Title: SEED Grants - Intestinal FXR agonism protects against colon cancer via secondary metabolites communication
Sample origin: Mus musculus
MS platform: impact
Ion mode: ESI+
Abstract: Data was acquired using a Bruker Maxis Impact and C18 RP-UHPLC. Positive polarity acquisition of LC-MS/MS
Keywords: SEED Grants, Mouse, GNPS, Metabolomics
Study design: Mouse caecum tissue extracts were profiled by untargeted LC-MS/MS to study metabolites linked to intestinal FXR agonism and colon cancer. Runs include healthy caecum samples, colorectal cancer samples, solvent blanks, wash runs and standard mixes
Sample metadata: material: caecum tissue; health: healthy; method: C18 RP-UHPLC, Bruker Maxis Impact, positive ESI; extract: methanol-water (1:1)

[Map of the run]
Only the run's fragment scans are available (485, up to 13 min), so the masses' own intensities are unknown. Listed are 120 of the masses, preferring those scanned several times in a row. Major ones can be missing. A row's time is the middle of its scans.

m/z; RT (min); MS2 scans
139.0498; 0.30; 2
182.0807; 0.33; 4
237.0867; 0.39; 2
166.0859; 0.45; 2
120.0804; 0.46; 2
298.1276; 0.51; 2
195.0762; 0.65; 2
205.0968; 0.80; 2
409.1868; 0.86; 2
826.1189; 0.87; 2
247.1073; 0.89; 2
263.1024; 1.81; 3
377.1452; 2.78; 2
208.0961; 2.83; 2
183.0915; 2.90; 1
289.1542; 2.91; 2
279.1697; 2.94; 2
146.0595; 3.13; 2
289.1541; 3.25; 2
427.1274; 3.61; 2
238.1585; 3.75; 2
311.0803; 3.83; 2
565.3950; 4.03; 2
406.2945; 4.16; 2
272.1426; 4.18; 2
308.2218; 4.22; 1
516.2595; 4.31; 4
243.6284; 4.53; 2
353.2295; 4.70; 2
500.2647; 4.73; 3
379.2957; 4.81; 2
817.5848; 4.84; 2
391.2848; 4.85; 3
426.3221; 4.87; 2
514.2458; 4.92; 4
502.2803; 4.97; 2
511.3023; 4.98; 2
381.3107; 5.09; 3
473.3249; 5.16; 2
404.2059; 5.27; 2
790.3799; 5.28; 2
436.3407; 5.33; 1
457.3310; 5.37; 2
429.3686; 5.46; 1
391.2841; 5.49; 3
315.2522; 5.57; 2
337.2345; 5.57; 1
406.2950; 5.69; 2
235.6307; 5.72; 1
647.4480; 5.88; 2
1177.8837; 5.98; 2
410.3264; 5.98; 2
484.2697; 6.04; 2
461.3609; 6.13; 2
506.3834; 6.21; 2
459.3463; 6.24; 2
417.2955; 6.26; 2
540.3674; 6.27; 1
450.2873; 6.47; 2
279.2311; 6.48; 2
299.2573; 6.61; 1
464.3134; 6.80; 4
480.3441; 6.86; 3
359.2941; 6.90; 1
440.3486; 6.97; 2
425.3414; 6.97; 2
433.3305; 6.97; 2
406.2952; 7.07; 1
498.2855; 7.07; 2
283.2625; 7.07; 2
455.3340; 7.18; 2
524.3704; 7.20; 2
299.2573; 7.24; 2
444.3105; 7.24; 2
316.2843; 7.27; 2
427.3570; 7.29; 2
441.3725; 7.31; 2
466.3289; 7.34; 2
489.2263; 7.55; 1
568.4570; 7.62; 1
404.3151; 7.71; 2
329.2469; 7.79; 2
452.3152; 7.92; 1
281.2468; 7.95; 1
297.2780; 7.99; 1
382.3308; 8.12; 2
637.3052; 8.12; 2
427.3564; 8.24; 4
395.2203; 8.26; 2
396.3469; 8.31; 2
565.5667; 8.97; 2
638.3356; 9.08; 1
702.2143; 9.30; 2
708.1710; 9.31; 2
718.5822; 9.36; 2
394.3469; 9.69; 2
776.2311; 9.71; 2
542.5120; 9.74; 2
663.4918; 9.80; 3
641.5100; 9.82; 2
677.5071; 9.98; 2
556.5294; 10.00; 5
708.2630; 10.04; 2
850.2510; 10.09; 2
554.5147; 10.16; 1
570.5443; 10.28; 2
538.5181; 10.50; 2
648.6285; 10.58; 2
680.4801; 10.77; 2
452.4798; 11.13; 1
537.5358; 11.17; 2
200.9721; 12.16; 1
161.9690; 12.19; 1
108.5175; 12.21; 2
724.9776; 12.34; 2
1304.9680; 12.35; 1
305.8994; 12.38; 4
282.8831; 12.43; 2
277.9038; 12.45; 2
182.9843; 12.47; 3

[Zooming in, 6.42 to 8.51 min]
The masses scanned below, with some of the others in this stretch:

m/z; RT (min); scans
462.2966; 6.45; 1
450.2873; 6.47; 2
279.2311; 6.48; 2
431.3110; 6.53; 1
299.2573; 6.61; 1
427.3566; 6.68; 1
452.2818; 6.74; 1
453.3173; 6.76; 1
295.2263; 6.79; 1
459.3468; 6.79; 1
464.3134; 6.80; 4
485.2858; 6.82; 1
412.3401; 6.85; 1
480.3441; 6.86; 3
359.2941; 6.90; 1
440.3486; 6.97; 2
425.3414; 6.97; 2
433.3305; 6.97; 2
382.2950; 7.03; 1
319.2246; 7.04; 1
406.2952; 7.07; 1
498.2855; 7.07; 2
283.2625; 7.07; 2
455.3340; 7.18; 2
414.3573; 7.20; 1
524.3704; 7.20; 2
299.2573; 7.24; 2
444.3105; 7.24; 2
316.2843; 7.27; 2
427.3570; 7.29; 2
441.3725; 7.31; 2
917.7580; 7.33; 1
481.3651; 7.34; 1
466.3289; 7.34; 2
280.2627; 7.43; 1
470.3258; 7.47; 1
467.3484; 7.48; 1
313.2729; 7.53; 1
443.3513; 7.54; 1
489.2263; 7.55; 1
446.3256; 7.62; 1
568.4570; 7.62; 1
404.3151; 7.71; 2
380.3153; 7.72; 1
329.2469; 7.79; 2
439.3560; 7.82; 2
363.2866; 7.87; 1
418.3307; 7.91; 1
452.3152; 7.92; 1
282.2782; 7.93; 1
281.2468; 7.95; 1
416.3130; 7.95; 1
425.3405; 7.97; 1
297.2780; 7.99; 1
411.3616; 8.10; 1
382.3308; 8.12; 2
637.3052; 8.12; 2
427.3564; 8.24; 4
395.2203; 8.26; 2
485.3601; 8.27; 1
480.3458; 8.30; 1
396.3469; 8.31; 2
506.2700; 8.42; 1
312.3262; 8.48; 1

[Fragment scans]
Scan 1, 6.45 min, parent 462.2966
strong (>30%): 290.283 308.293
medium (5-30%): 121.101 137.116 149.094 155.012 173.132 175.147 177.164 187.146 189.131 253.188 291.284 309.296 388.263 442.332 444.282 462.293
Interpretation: Tentative composition C23H45NO6P+. A better scan would help confirm this.
Annotated peaks: 121.101 C9H13+; 173.132 C13H17+; 175.147 C13H19+; 177.164 C13H21+; 290.283 C20H36N+; 308.293 C20H38NO+; 462.293 C23H45NO6P+ precursor

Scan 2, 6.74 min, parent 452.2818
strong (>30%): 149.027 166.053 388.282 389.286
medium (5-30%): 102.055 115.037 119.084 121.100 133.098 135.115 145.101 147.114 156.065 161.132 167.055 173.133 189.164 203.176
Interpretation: C25H42NO4S+; most likely C25H41NO4S as [M+H]+. No structure assigned. Likely class: Carboxylic acids and derivatives.
Annotated peaks: 102.055 C4H8NO2+; 121.100 C9H13+; 145.101 C11H13+; 156.065 C7H10NO3+; 161.132 C12H17+; 166.053 C5H12NO3S+; 189.164 C14H21+; 388.282 C24H38NO3+

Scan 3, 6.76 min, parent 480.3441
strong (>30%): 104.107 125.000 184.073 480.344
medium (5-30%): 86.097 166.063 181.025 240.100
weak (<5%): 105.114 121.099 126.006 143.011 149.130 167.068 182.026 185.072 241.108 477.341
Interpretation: Composition C24H51NO6P+; not identified further. Likely class: Glycerophospholipids.
Annotated peaks: 104.107 C5H14NO+; 125.000 C2H6O4P+; 166.063 C5H13NO3P+; 181.025 C5H10O5P+; 184.073 C5H15NO4P+; 480.344 C24H51NO6P+ precursor

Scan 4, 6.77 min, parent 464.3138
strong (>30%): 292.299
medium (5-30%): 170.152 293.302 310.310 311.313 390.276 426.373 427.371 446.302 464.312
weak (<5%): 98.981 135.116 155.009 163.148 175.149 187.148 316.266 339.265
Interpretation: C23H47NO6P+; most likely C23H46NO6P as [M+H]+. No structure assigned. Likely class: Glycerophospholipids.
Annotated peaks: 135.116 C10H15+; 187.148 C14H19+; 292.299 C20H38N+; 310.310 C20H40NO+; 390.276 C20H41NO4P+; 446.302 C23H45NO5P+; 464.312 C23H47NO6P+ precursor
Structure candidates for C23H46NO6P [M+H]+, most likely first: CCCCCC=CCC=CCCCCCCCCNCCOP(=O)(O)OCC(O)CO (in silico) (0.14); other (0.86)

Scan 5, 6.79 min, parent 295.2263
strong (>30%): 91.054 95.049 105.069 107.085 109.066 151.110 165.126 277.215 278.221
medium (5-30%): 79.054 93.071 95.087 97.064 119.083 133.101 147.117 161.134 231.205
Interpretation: A weak lead: FA 18:3;O, C18H30O3, [M+H]+.
Annotated peaks: 79.054 C6H7+; 91.054 C7H7+; 95.049 C6H7O+; 97.064 C6H9O+; 105.069 C8H9+; 107.085 C8H11+; 133.101 C10H13+; 147.117 C11H15+; 165.126 C11H17O+; 277.215 C18H29O2+

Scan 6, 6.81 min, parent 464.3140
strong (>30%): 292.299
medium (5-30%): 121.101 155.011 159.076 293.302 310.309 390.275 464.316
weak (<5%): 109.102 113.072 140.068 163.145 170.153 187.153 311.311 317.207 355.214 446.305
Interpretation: C23H47NO6P+; most likely C23H46NO6P as [M+H]+. No structure assigned. Likely class: Glycerophospholipids.
Annotated peaks: 121.101 C9H13+; 292.299 C20H38N+; 310.309 C20H40NO+; 390.275 C20H41NO4P+; 464.316 C23H47NO6P+ precursor
Structure candidates for C23H46NO6P [M+H]+, most likely first: CCCCCC=CCC=CCCCCCCCCNCCOP(=O)(O)OCC(O)CO (in silico) (0.14); other (0.86)

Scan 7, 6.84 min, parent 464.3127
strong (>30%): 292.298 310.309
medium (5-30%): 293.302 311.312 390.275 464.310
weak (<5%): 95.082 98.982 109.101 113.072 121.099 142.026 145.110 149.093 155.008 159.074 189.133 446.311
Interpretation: C23H47NO6P+; most likely C23H46NO6P as [M+H]+. No structure assigned. Likely class: Glycerophospholipids.
Annotated peaks: 292.298 C20H38N+; 310.309 C20H40NO+; 390.275 C20H41NO4P+; 464.310 C23H47NO6P+ precursor
Structure candidates for C23H46NO6P [M+H]+, most likely first: CCCCCC=CCC=CCCCCCCCCNCCOP(=O)(O)OCC(O)CO (in silico) (0.14); other (0.86)

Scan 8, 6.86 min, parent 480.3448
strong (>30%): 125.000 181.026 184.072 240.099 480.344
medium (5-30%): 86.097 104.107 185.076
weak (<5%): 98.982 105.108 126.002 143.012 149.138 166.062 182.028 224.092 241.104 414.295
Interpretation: Composition C24H51NO6P+; not identified further. Likely class: Glycerophospholipids.
Annotated peaks: 86.097 C5H12N+; 104.107 C5H14NO+; 125.000 C2H6O4P+; 166.062 C5H13NO3P+; 181.026 C5H10O5P+; 184.072 C5H15NO4P+; 240.099 C8H19NO5P+; 480.344 C24H51NO6P+ precursor

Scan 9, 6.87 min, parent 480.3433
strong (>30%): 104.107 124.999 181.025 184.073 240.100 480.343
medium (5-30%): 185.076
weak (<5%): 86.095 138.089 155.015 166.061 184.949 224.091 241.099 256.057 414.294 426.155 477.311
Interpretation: C24H51NO6P+; most likely C24H50NO6P as [M+H]+. No structure assigned. Likely class: Glycerophospholipids.
Annotated peaks: 104.107 C5H14NO+; 124.999 C2H6O4P+; 181.025 C5H10O5P+; 184.073 C5H15NO4P+; 240.100 C8H19NO5P+; 241.099 C12H18O3P+; 480.343 C24H51NO6P+ precursor

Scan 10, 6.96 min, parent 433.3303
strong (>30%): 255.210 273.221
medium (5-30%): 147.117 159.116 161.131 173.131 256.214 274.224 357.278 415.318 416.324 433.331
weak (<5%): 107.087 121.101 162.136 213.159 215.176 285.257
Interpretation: Composition C27H45O4+; not identified further.
Annotated peaks: 121.101 C9H13+; 147.117 C11H15+; 159.116 C12H15+; 161.131 C12H17+; 173.131 C13H17+; 255.210 C19H27+; 273.221 C19H29O+; 357.278 C24H37O2+; 415.318 C27H43O3+; 433.331 C27H45O4+ precursor

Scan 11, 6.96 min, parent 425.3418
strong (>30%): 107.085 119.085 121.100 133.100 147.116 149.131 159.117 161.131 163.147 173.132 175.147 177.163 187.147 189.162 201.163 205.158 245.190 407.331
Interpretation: Composition C29H45O2+; not identified further.
Annotated peaks: 107.085 C8H11+; 119.085 C9H11+; 133.100 C10H13+; 147.116 C11H15+; 149.131 C11H17+; 159.117 C12H15+; 161.131 C12H17+; 173.132 C13H17+; 175.147 C13H19+; 177.163 C13H21+; 187.147 C14H19+; 201.163 C15H21+; 205.158 C14H21O+; 245.190 C17H25O+; 407.331 C29H43O+

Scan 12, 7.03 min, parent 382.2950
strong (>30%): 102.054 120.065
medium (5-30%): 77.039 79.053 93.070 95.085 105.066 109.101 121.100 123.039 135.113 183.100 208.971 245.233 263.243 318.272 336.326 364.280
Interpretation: Composition C22H40NO4+; not identified further. Likely class: Carboxylic acids and derivatives.
Annotated peaks: 77.039 C6H5+; 79.053 C6H7+; 93.070 C7H9+; 95.085 C7H11+; 102.054 C4H8NO2+; 109.101 C8H13+; 120.065 C4H10NO3+; 121.100 C9H13+

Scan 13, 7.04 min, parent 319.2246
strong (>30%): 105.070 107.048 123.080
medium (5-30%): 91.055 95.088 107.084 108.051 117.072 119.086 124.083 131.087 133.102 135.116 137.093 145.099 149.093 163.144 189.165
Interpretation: Tentative composition C18H32NaO3+. Another ion of the same compound would help confirm this.
Annotated peaks: 91.055 C7H7+; 105.070 C8H9+; 107.048 C7H7O+; 119.086 C9H11+; 123.080 C8H11O+; 135.116 C10H15+; 137.093 C7H14NaO+; 149.093 C8H14NaO+

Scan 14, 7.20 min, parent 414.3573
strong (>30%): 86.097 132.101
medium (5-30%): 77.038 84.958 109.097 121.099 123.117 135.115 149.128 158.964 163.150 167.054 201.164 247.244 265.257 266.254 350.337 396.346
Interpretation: Composition C24H48NO4+; not identified further. Likely class: Carboxylic acids and derivatives.
Annotated peaks: 77.038 C6H5+; 86.097 C5H12N+; 123.117 C9H15+; 132.101 C6H14NO2+; 201.164 C15H21+; 396.346 C24H46NO3+

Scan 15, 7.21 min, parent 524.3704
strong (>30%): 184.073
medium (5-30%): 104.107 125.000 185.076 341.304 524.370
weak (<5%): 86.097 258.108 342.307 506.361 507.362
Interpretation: lysophosphatidylcholine; LPC 18:0; C26H54NO7P; [M+H]+.
Annotated peaks: 104.107 C5H14NO+; 125.000 C2H6O4P+; 184.073 C5H15NO4P+; 341.304 C21H41O3+; 506.361 C26H53NO6P+; 524.370 C26H55NO7P+ precursor

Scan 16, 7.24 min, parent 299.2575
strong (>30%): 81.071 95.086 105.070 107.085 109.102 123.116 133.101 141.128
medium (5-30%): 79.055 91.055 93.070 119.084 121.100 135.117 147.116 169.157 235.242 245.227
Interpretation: Tentatively 10-Oxooctadecanoic acid, CCCCCCCCC(=O)CCCCCCCCC(=O)O (C18H34O3, [M+H]+). Likely class: Fatty Acyls.
Annotated peaks: 79.055 C6H7+; 93.070 C7H9+; 95.086 C7H11+; 105.070 C8H9+; 107.085 C8H11+; 109.102 C8H13+; 119.084 C9H11+; 121.100 C9H13+; 123.116 C9H15+; 133.101 C10H13+; 141.128 C9H17O+; 147.116 C11H15+; 169.157 C11H21O+; 235.242 C17H31+
Structure candidates for C18H34O3 [M+H]+, most likely first: 10-Oxooctadecanoic acid, CCCCCCCCC(=O)CCCCCCCCC(=O)O (0.63); other (0.37)

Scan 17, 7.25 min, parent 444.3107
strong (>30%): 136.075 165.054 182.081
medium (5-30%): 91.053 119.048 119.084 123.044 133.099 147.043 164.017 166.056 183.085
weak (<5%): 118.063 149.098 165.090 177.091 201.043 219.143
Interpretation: Tentative: FA 18:2 amide of tyrosine (C27H41NO4, [M+H]+). Compound class: N-acyl amide.
Annotated peaks: 119.048 C8H7O+; 119.084 C9H11+; 123.044 C7H7O2+; 136.075 C8H10NO+; 147.043 C9H7O2+; 165.054 C9H9O3+; 182.081 C9H12NO3+

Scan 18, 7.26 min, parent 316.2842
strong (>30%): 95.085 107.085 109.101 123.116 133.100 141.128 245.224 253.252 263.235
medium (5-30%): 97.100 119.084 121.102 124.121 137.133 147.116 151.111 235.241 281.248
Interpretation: Appears at about the same time as scan 16, and together they fit one molecule, C18H34O3, as [M+H]+ there and [M+NH4]+ here. That would make the ion C18H38NO3+.
Annotated peaks: 95.085 C7H11+; 97.100 C7H13+; 107.085 C8H11+; 109.101 C8H13+; 123.116 C9H15+; 133.100 C10H13+; 141.128 C9H17O+; 147.116 C11H15+; 151.111 C10H15O+; 235.241 C17H31+; 253.252 C17H33O+; 263.235 C18H31O+; 281.248 C18H33O2+
Structure candidates for C18H34O3 [M+NH4]+, most likely first: 10-Oxooctadecanoic acid, CCCCCCCCC(=O)CCCCCCCCC(=O)O (0.48); 9-Oxooctadecanoic acid, CCCCCCCCCC(=O)CCCCCCCC(=O)O (0.03); other (0.49)

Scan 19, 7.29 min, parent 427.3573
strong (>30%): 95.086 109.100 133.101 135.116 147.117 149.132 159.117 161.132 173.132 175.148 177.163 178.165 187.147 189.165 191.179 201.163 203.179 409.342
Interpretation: Composition C29H47O2+; not identified further.
Annotated peaks: 95.086 C7H11+; 109.100 C8H13+; 133.101 C10H13+; 135.116 C10H15+; 147.117 C11H15+; 149.132 C11H17+; 159.117 C12H15+; 161.132 C12H17+; 173.132 C13H17+; 175.148 C13H19+; 177.163 C13H21+; 187.147 C14H19+; 191.179 C14H23+; 201.163 C15H21+; 203.179 C15H23+

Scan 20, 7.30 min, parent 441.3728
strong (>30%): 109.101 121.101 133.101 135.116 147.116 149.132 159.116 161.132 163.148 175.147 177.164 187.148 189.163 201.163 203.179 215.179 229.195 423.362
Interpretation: Level 2: Soyaspongenol C | C30H48O2 | [M+H]+ | CC1(C)C=CC2(C)CCC3(C)C(=CCC4C5(C)CCC(O)C(C)(CO)C5CCC43C)C2C1. Class: Prenol lipids.
Annotated peaks: 109.101 C8H13+; 121.101 C9H13+; 133.101 C10H13+; 135.116 C10H15+; 147.116 C11H15+; 149.132 C11H17+; 159.116 C12H15+; 161.132 C12H17+; 163.148 C12H19+; 175.147 C13H19+; 177.164 C13H21+; 187.148 C14H19+; 189.163 C14H21+; 201.163 C15H21+; 203.179 C15H23+; 215.179 C16H23+; 229.195 C17H25+; 423.362 C30H47O+

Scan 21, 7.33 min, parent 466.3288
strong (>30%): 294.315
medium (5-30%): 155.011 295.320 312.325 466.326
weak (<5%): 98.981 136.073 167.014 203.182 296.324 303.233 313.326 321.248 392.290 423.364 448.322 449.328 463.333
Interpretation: LPE O-18:1, C23H48NO6P, [M+H]+ (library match). Class: ether lysophosphatidylethanolamine.
Annotated peaks: 155.011 C3H8O5P+; 294.315 C20H40N+; 312.325 C20H42NO+; 392.290 C20H43NO4P+; 466.326 C23H49NO6P+ precursor

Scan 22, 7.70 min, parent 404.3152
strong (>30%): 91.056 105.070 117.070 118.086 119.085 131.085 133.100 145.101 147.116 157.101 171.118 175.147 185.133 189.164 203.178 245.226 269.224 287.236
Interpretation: C25H42NO3+; most likely C25H41NO3 as [M+H]+. No structure assigned. Likely class: Carboxylic acids and derivatives.
Annotated peaks: 105.070 C8H9+; 117.070 C9H9+; 118.086 C5H12NO2+; 119.085 C9H11+; 131.085 C10H11+; 133.100 C10H13+; 145.101 C11H13+; 147.116 C11H15+; 157.101 C12H13+; 175.147 C13H19+; 185.133 C14H17+; 203.178 C15H23+; 245.226 C18H29+; 269.224 C20H29+; 287.236 C20H31O+

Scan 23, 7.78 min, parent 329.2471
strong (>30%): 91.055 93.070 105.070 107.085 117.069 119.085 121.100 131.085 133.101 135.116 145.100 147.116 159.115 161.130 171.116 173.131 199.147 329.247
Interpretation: Composition C22H33O2+; not identified further. Likely class: Fatty Acyls.
Annotated peaks: 91.055 C7H7+; 93.070 C7H9+; 105.070 C8H9+; 107.085 C8H11+; 117.069 C9H9+; 119.085 C9H11+; 131.085 C10H11+; 133.101 C10H13+; 135.116 C10H15+; 145.100 C11H13+; 147.116 C11H15+; 159.115 C12H15+; 171.116 C13H15+; 173.131 C13H17+; 199.147 C15H19+; 329.247 C22H33O2+ precursor

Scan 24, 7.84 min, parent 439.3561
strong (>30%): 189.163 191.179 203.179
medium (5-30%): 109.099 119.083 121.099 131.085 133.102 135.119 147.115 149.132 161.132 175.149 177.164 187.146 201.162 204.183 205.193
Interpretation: Composition C30H47O2+; not identified further. Likely class: Prenol lipids.
Annotated peaks: 131.085 C10H11+; 149.132 C11H17+; 161.132 C12H17+; 177.164 C13H21+; 189.163 C14H21+; 191.179 C14H23+; 203.179 C15H23+

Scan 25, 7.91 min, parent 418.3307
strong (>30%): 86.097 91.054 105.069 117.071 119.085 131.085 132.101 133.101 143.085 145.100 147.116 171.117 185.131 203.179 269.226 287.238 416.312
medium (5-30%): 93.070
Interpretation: C26H43NO3, seen as [M+H]+: FA 20:4 amide of leucine. Belongs to N-acyl amide.
Annotated peaks: 86.097 C5H12N+; 91.054 C7H7+; 93.070 C7H9+; 105.069 C8H9+; 117.071 C9H9+; 119.085 C9H11+; 131.085 C10H11+; 132.101 C6H14NO2+; 133.101 C10H13+; 143.085 C11H11+; 145.100 C11H13+; 147.116 C11H15+; 171.117 C13H15+; 185.131 C14H17+; 203.179 C15H23+; 269.226 C20H29+

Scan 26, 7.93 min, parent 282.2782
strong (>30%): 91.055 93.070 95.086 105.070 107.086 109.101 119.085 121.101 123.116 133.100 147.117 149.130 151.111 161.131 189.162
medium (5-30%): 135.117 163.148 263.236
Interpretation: Composition C18H36NO+; not identified further.
Annotated peaks: 93.070 C7H9+; 95.086 C7H11+; 105.070 C8H9+; 107.086 C8H11+; 109.101 C8H13+; 119.085 C9H11+; 121.101 C9H13+; 123.116 C9H15+; 133.100 C10H13+; 135.117 C10H15+; 147.117 C11H15+; 151.111 C10H15O+

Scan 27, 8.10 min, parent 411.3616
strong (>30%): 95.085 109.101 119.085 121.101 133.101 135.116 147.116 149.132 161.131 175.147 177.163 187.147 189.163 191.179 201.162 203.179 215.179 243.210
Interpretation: C29H47O+; most likely C29H46O as [M+H]+. No structure assigned. Likely class: Prenol lipids.
Annotated peaks: 95.085 C7H11+; 109.101 C8H13+; 119.085 C9H11+; 121.101 C9H13+; 133.101 C10H13+; 135.116 C10H15+; 147.116 C11H15+; 149.132 C11H17+; 161.131 C12H17+; 175.147 C13H19+; 177.163 C13H21+; 187.147 C14H19+; 189.163 C14H21+; 191.179 C14H23+; 201.162 C15H21+; 203.179 C15H23+; 215.179 C16H23+; 243.210 C18H27+
Structure candidates for C29H46O [M+H]+, most likely first: CC1(C)CCC2CCC3(C)C(=CCC4C5(C)CCC(=O)C(C)(C)C5CCC43C)C2C1 (0.29); CC1CCC2(C)CCC3(C)C(=CCC4C5(C)CCC(=O)C(C)C5CCC43C)C2C1C (0.03); other (0.68)

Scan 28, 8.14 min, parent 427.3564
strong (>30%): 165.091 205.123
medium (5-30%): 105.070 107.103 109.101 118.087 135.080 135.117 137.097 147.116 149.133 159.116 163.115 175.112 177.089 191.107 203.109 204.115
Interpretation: Composition C29H47O2+; not identified further.
Annotated peaks: 105.070 C8H9+; 109.101 C8H13+; 135.080 C9H11O+; 135.117 C10H15+; 147.116 C11H15+; 159.116 C12H15+; 165.091 C10H13O2+; 175.112 C12H15O+; 205.123 C13H17O2+

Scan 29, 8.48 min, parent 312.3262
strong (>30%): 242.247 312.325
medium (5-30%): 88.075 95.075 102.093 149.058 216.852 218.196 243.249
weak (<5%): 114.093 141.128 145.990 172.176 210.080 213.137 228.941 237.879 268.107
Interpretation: Candidate ion formulas, none certain: C20H42NO+ 0.37. Small ions: 141.128 C9H17O+, 88.075 C4H10NO+.

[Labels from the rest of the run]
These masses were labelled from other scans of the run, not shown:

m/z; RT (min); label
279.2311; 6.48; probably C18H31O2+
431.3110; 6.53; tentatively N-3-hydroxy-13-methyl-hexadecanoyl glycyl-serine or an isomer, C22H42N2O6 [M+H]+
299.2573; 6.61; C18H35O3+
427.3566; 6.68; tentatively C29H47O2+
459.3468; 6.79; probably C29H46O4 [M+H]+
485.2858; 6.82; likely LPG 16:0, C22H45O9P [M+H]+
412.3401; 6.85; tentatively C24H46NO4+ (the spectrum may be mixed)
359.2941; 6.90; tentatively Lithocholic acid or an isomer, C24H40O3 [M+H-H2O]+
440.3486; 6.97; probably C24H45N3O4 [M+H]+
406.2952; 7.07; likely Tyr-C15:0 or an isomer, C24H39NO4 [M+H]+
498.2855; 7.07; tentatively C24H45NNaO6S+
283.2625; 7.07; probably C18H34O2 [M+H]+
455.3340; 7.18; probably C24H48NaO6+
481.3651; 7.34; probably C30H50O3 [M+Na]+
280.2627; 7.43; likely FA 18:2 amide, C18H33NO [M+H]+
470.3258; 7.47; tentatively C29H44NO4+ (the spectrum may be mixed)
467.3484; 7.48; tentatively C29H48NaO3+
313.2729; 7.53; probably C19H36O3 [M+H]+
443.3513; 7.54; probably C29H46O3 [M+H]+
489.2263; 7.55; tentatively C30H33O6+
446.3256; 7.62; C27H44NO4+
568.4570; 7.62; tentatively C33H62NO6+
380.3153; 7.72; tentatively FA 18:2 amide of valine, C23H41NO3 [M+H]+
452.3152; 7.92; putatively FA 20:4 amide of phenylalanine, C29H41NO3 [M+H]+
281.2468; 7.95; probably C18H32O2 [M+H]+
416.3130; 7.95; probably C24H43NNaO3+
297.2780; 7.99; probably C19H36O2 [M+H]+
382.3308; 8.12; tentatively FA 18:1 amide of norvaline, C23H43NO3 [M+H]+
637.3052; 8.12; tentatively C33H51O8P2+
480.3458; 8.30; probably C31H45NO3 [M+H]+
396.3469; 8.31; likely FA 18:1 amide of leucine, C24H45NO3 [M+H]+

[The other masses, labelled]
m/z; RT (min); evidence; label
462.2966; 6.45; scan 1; tentatively C23H45NO6P+
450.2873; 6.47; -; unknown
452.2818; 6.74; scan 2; probably C25H41NO4S [M+H]+
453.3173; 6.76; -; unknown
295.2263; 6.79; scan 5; tentatively FA 18:3;O, C18H30O3 [M+H]+
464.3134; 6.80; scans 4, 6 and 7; probably C23H46NO6P [M+H]+
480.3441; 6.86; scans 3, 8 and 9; probably C24H50NO6P [M+H]+
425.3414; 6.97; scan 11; C29H45O2+
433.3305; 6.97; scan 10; C27H45O4+
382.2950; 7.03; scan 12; C22H40NO4+
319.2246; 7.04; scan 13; tentatively C18H32NaO3+
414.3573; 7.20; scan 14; C24H48NO4+
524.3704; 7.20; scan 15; LPC 18:0, C26H54NO7P [M+H]+
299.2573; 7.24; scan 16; tentatively 10-Oxooctadecanoic acid, C18H34O3 [M+H]+
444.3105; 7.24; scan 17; tentatively FA 18:2 amide of tyrosine or an isomer, C27H41NO4 [M+H]+
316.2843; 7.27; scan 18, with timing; probably [M+NH4]+ of the molecule that gives 299.2573 (tentatively 10-Oxooctadecanoic acid)
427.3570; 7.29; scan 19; C29H47O2+
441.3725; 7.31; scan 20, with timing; putatively Soyaspongenol C, C30H48O2 [M+H]+, though it may just be [M+H-H2O]+ of the molecule that gives 481.3651 (C30H50O3)
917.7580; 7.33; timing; probably [2M+H]+ of the molecule that gives 481.3651 (C30H50O3)
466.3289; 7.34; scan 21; putatively LPE O-18:1, C23H48NO6P [M+H]+
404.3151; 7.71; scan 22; probably C25H41NO3 [M+H]+
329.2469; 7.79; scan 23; C22H33O2+
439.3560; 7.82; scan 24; C30H47O2+
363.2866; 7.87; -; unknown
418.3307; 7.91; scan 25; putatively FA 20:4 amide of leucine, C26H43NO3 [M+H]+
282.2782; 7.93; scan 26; C18H36NO+
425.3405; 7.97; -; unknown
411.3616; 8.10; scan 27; probably C29H46O [M+H]+
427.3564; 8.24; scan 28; C29H47O2+
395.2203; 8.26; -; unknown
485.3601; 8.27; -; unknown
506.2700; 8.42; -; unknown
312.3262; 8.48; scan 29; unknown

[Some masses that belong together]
- At 7.24 min, 2 masses probably come from one molecule, tentatively 10-Oxooctadecanoic acid (C18H34O3): 299.2573 [M+H]+ and 316.2843 [M+NH4]+.
- At 7.34 min, 2 masses probably come from one molecule, C30H50O3: 481.3651 [M+Na]+ and 917.7580 [2M+H]+.